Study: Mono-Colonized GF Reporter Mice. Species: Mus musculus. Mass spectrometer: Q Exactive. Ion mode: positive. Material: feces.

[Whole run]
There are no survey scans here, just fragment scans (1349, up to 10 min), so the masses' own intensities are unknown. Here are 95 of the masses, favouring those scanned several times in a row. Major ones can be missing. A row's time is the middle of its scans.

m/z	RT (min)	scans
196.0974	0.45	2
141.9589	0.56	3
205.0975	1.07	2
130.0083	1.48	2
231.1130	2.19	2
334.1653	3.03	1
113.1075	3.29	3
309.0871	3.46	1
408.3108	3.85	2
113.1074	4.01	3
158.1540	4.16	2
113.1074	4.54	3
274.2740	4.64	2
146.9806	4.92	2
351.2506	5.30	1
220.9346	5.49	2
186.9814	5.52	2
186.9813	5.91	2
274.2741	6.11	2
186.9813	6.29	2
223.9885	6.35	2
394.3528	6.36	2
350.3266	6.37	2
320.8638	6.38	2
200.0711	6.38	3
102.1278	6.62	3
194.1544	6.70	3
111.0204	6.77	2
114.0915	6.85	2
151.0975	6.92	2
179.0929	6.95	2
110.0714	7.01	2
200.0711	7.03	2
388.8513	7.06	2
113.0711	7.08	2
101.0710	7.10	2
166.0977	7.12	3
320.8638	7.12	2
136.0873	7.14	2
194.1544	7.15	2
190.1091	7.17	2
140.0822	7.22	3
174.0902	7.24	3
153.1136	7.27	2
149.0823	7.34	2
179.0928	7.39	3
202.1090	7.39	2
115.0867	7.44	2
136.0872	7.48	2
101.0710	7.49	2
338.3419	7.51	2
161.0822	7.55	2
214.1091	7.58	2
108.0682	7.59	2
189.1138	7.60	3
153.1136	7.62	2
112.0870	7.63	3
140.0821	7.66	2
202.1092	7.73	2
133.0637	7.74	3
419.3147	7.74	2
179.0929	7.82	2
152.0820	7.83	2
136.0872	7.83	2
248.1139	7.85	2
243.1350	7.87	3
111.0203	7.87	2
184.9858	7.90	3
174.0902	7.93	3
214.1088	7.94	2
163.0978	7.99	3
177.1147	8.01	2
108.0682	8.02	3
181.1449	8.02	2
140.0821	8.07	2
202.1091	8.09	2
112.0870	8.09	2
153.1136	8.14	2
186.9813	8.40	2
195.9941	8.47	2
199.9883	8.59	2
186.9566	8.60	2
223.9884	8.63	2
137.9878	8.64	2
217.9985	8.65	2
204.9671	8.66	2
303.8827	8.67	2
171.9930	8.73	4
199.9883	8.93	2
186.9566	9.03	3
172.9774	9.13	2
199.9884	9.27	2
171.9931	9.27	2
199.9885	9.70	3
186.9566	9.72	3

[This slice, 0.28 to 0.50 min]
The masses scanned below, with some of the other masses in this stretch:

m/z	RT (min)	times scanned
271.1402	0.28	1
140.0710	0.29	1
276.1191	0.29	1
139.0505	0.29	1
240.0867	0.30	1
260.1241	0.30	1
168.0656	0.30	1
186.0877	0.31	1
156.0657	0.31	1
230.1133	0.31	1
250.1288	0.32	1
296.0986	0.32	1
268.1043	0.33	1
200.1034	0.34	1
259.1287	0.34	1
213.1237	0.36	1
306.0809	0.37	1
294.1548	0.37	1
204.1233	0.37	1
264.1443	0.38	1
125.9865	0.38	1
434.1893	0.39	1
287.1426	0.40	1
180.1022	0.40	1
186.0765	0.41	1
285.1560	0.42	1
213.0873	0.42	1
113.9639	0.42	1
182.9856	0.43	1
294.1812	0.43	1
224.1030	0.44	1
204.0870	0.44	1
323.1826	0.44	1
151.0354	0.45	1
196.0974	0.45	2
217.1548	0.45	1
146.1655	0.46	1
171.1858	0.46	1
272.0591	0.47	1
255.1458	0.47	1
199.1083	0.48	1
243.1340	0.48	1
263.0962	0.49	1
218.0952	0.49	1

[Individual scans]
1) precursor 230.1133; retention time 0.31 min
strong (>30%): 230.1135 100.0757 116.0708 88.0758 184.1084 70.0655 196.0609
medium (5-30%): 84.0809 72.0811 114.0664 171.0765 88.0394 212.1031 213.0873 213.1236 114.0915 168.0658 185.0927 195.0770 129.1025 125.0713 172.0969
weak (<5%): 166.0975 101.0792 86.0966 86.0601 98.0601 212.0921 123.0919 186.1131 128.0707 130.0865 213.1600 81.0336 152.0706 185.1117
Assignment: Assigned product ions: 184.1084 C8H14N3O2+, 116.0708 C5H10NO2+, 100.0757 C5H10NO+, 88.0758 C4H10NO+. Ion C9H16N3O4+, likely [M+H]+ of C9H15N3O4; structure open.
Possible structures for C9H15N3O4 [M+H]+ (probability):
- asparagylproline, NC(=O)CC(N)C(=O)N1CCCC1C(=O)O, p=0.48
- something else, p=0.52

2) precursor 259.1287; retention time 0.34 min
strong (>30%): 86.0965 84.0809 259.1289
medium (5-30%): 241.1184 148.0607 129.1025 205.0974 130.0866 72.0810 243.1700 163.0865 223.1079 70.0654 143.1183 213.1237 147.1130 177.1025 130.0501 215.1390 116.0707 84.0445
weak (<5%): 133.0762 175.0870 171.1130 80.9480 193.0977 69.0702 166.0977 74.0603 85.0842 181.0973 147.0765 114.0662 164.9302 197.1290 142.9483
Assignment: Ion C11H19N2O5+, likely [M+H]+ of C11H18N2O5; structure open.

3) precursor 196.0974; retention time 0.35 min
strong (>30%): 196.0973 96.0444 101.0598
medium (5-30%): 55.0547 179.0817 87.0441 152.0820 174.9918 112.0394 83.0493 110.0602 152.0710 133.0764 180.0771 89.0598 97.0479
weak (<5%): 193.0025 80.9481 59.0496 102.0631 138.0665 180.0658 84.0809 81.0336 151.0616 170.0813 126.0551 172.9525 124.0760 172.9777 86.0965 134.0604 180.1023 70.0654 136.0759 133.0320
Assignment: Composition C10H14NO3+; not identified further.
Possible structures for C10H13NO3 [M+H]+ (probability):
- 5-(4-oxo-1-pyridinyl)pentanoic acid, O=C(O)CCCCn1ccc(=O)cc1, p=0.14
- O=C([O-])CCCC[n+]1cccc(O)c1 (in silico), p=0.03
- something else, p=0.83

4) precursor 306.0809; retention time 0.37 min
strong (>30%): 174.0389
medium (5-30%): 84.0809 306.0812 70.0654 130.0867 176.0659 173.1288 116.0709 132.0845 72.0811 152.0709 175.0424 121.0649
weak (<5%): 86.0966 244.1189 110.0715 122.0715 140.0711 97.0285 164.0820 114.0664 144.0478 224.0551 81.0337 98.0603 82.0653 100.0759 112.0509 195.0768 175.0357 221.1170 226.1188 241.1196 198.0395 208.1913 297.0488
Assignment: Mass differences fit C5H8O4 to 174.0389. Ion C10H13N5NaO5+, likely [M+Na]+ of C10H13N5O5; structure open. This ion alone may not settle the call.

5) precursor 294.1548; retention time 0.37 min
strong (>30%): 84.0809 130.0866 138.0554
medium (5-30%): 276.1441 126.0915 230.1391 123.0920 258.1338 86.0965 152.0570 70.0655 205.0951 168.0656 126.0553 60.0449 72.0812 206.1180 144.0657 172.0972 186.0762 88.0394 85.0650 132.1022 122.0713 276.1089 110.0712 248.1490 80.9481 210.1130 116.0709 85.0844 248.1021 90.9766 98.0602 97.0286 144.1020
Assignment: Fragments: 138.0554 C7H8NO2+, 130.0866 C6H12NO2+, 84.0809 C5H10N+. Ion C12H24NO7+, likely [M+H]+ of C12H23NO7; structure open.

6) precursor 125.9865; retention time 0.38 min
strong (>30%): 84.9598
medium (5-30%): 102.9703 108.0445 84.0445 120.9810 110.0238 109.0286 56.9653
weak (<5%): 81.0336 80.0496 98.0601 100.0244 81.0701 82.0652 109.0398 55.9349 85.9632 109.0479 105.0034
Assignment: Likely calcium adduct ion: CaC3H4NO2+.

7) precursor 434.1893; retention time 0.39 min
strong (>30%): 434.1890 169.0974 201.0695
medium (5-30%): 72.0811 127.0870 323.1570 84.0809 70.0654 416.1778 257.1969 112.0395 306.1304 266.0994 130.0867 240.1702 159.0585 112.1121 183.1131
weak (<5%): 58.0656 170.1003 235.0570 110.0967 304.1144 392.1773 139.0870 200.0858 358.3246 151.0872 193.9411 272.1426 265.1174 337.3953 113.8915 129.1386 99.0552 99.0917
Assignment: Mass differences fit H2O to 416.1778. Fragments: 323.1570 C12H27N4O2S2+, 169.0974 C8H13N2O2+, 127.0870 C6H11N2O+, 72.0811 C4H10N+. Ion C17H32N5O4S2+, likely [M+H]+ of C17H31N5O4S2; structure open.

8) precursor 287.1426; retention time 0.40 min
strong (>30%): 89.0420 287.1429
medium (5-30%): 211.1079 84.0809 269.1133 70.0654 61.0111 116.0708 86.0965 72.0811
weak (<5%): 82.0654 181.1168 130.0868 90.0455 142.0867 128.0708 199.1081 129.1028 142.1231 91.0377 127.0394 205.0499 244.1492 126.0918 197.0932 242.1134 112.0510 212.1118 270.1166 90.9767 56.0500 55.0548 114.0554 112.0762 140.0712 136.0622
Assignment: Assigned product ions: 211.1079 C10H15N2O3+, 89.0420 C4H9S+, 84.0809 C5H10N+, 70.0654 C4H8N+. Best ion formula, uncertain: C13H23N2O3S+.

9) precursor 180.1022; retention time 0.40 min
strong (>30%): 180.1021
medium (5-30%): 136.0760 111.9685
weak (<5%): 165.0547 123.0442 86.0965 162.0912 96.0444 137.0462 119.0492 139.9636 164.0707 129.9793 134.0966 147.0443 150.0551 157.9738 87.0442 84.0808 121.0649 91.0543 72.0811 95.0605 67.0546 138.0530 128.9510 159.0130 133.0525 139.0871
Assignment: Mass differences fit H2O to 162.0912, CH2O2 to 134.0966. Fragment formulas: 162.0912 C10H12NO+, 136.0760 C8H10NO+, 123.0442 C7H7O2+, 96.0444 C5H6NO+. Ion C10H14NO2+, likely [M+H]+ of C10H13NO2; structure open.
Possible structures for C10H13NO2 [M+H]+ (probability):
- fusaric acid, CCCCc1ccc(C(=O)O)nc1, p=0.06
- CC(O)=C1CC(=O)C2=C1CCCN2, p=0.05
- something else, p=0.89

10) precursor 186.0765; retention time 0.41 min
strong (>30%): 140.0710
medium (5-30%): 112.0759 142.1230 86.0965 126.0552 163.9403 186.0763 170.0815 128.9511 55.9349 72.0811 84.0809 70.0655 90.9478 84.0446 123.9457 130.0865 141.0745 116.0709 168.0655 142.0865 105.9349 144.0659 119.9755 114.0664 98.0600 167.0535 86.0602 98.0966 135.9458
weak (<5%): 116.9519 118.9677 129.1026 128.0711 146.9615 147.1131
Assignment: Composition C8H12NO4+; not identified further.

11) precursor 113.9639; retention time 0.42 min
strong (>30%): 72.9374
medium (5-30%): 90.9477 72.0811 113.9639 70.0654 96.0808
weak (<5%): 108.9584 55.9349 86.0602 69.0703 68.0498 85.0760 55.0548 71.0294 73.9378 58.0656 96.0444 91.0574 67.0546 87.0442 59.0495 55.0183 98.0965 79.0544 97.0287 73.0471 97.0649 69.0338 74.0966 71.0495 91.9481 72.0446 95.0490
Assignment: Likely iron adduct ion: FeC2H4NO+.

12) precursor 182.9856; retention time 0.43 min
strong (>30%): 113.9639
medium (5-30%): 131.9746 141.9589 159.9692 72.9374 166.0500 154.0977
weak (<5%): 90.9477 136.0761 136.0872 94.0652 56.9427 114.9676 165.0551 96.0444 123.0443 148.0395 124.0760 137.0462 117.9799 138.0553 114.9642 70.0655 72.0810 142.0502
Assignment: Reads as inorganic or metal-containing ion.

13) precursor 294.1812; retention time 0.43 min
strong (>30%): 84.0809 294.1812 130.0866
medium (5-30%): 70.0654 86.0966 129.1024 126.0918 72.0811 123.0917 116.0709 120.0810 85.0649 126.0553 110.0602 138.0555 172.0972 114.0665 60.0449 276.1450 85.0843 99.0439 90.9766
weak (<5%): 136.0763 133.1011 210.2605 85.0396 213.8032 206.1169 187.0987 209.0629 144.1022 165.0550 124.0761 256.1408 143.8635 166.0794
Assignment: Peaks explained: 130.0866 C6H12NO2+, 84.0809 C5H10N+, 70.0654 C4H8N+. Ion C15H24N3O3+, likely [M+H]+ of C15H23N3O3; structure open.

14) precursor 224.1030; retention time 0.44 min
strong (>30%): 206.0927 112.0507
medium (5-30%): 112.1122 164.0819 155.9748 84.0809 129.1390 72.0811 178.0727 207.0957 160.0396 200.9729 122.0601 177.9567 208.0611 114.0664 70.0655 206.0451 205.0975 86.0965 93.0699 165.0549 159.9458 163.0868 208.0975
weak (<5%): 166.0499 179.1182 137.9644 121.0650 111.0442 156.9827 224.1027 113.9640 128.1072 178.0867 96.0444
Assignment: Composition C10H14N3O3+; not identified further.

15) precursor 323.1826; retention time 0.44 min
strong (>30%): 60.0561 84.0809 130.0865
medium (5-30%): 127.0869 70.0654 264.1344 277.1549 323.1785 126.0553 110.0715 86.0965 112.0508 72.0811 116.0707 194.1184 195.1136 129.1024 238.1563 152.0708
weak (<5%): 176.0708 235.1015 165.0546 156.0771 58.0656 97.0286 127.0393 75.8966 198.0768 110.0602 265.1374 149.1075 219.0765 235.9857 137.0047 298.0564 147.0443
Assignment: By mass alone: 130.0865 C6H12NO2+, 127.0869 C6H11N2O+, 110.0715 C5H8N3+, 84.0809 C5H10N+, 70.0654 C4H8N+. Often a marker: 84.0809 (lysine or pipecolate immonium), 70.0654 (proline immonium); isomers are possible. Candidate ion formulas, none certain: C14H23N6O3+ 0.24. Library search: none.

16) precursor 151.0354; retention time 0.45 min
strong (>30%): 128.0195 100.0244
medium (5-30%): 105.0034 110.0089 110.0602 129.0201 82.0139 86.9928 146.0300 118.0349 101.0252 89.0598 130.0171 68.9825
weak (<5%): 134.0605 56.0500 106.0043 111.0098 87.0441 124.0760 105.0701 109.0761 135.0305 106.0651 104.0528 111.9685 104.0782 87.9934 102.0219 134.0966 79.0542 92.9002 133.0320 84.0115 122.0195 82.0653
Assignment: Likely magnesium adduct ion: MgC5H7N2O2+.

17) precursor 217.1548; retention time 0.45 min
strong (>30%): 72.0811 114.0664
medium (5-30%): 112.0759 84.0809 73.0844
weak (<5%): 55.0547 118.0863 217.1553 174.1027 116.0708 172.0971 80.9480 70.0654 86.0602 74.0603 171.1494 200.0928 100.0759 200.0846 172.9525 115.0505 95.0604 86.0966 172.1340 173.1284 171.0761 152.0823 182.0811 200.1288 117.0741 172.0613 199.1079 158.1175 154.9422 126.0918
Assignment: [M+H]+ of C10H20N2O3; a weak lead is Valylvaline, CC(C)C(N)C(=O)NC(C(=O)O)C(C)C or something close to it.

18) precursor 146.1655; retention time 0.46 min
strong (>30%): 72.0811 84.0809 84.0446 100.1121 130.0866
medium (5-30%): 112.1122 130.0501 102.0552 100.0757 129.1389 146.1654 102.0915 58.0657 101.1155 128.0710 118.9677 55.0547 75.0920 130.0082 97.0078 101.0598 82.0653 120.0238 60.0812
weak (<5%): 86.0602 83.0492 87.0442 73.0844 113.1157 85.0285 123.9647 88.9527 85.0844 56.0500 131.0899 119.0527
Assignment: Mass differences fit NH3 to 129.1389. Assigned ions: 129.1389 C7H17N2+, 100.1121 C6H14N+, 72.0811 C4H10N+, 58.0657 C3H8N+. [M+H]+ of C7H19N3, probably spermidine, NCCCCNCCCN. Some main peaks are unassigned, so the spectrum may be mixed.

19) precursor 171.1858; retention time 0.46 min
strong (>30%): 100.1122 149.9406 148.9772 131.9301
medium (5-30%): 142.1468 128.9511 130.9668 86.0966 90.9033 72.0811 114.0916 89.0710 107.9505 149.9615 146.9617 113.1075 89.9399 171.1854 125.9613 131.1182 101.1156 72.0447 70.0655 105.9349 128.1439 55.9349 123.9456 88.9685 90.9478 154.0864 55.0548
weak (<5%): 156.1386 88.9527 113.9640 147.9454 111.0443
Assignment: Peaks explained: 113.1075 C6H13N2+, 100.1122 C6H14N+, 86.0966 C5H12N+, 72.0811 C4H10N+. Ion C10H23N2+, likely [M+H]+ of C10H22N2; structure open. Some main peaks are unassigned, so the spectrum may be mixed.

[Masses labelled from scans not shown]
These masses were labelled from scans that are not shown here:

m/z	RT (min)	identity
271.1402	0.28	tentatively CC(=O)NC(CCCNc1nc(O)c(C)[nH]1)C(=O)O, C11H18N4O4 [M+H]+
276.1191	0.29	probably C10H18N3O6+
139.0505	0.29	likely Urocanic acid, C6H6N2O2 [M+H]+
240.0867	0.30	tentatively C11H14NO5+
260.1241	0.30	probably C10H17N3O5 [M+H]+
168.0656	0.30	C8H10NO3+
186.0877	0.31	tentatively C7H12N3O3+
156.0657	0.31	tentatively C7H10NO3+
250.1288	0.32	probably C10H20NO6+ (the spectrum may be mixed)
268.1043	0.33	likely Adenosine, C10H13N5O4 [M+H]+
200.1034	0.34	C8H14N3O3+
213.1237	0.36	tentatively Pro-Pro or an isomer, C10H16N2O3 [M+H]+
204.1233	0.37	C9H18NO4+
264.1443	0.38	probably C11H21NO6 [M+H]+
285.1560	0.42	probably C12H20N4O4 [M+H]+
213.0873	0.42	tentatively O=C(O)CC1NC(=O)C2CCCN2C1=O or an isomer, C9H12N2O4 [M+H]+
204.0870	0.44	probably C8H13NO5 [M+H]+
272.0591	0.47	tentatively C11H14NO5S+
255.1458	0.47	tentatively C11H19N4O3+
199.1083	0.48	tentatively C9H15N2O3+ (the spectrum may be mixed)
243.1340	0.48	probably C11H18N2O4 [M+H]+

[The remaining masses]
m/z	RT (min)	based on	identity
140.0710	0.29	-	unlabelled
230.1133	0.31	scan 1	probably C9H15N3O4 [M+H]+
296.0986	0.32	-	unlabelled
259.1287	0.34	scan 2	probably C11H18N2O5 [M+H]+
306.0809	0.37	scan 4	probably C10H13N5O5 [M+Na]+
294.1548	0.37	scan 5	probably C12H23NO7 [M+H]+
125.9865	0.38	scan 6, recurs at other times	probably a calcium adduct ion (perhaps background, or a peak's tail)
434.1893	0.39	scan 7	probably C17H31N5O4S2 [M+H]+
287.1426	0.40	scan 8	tentatively C13H23N2O3S+
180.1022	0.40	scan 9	probably C10H13NO2 [M+H]+
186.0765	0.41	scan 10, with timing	probably [M+H-H2O]+ of the molecule that gives 204.0870 (C8H13NO5)
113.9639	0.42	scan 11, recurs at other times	probably an iron adduct ion (perhaps background, or a peak's tail)
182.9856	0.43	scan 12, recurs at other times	probably an inorganic or metal-containing ion (perhaps background, or a peak's tail)
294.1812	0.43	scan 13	probably C15H23N3O3 [M+H]+
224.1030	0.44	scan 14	C10H14N3O3+
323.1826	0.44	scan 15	unlabelled
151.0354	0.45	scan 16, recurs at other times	probably a magnesium adduct ion (perhaps background, or a peak's tail)
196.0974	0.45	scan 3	C10H14NO3+
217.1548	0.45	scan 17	tentatively Valylvaline or an isomer, C10H20N2O3 [M+H]+
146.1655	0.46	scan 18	likely spermidine, C7H19N3 [M+H]+ (the spectrum may be mixed)
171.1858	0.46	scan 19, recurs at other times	probably C10H22N2 [M+H]+ (the spectrum may be mixed) (perhaps background, or a peak's tail)
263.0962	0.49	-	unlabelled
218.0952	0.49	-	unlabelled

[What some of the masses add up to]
- At 0.44 min, 2 masses probably come from one molecule, C8H13NO5: 204.0870 [M+H]+ and 186.0765 [M+H-H2O]+.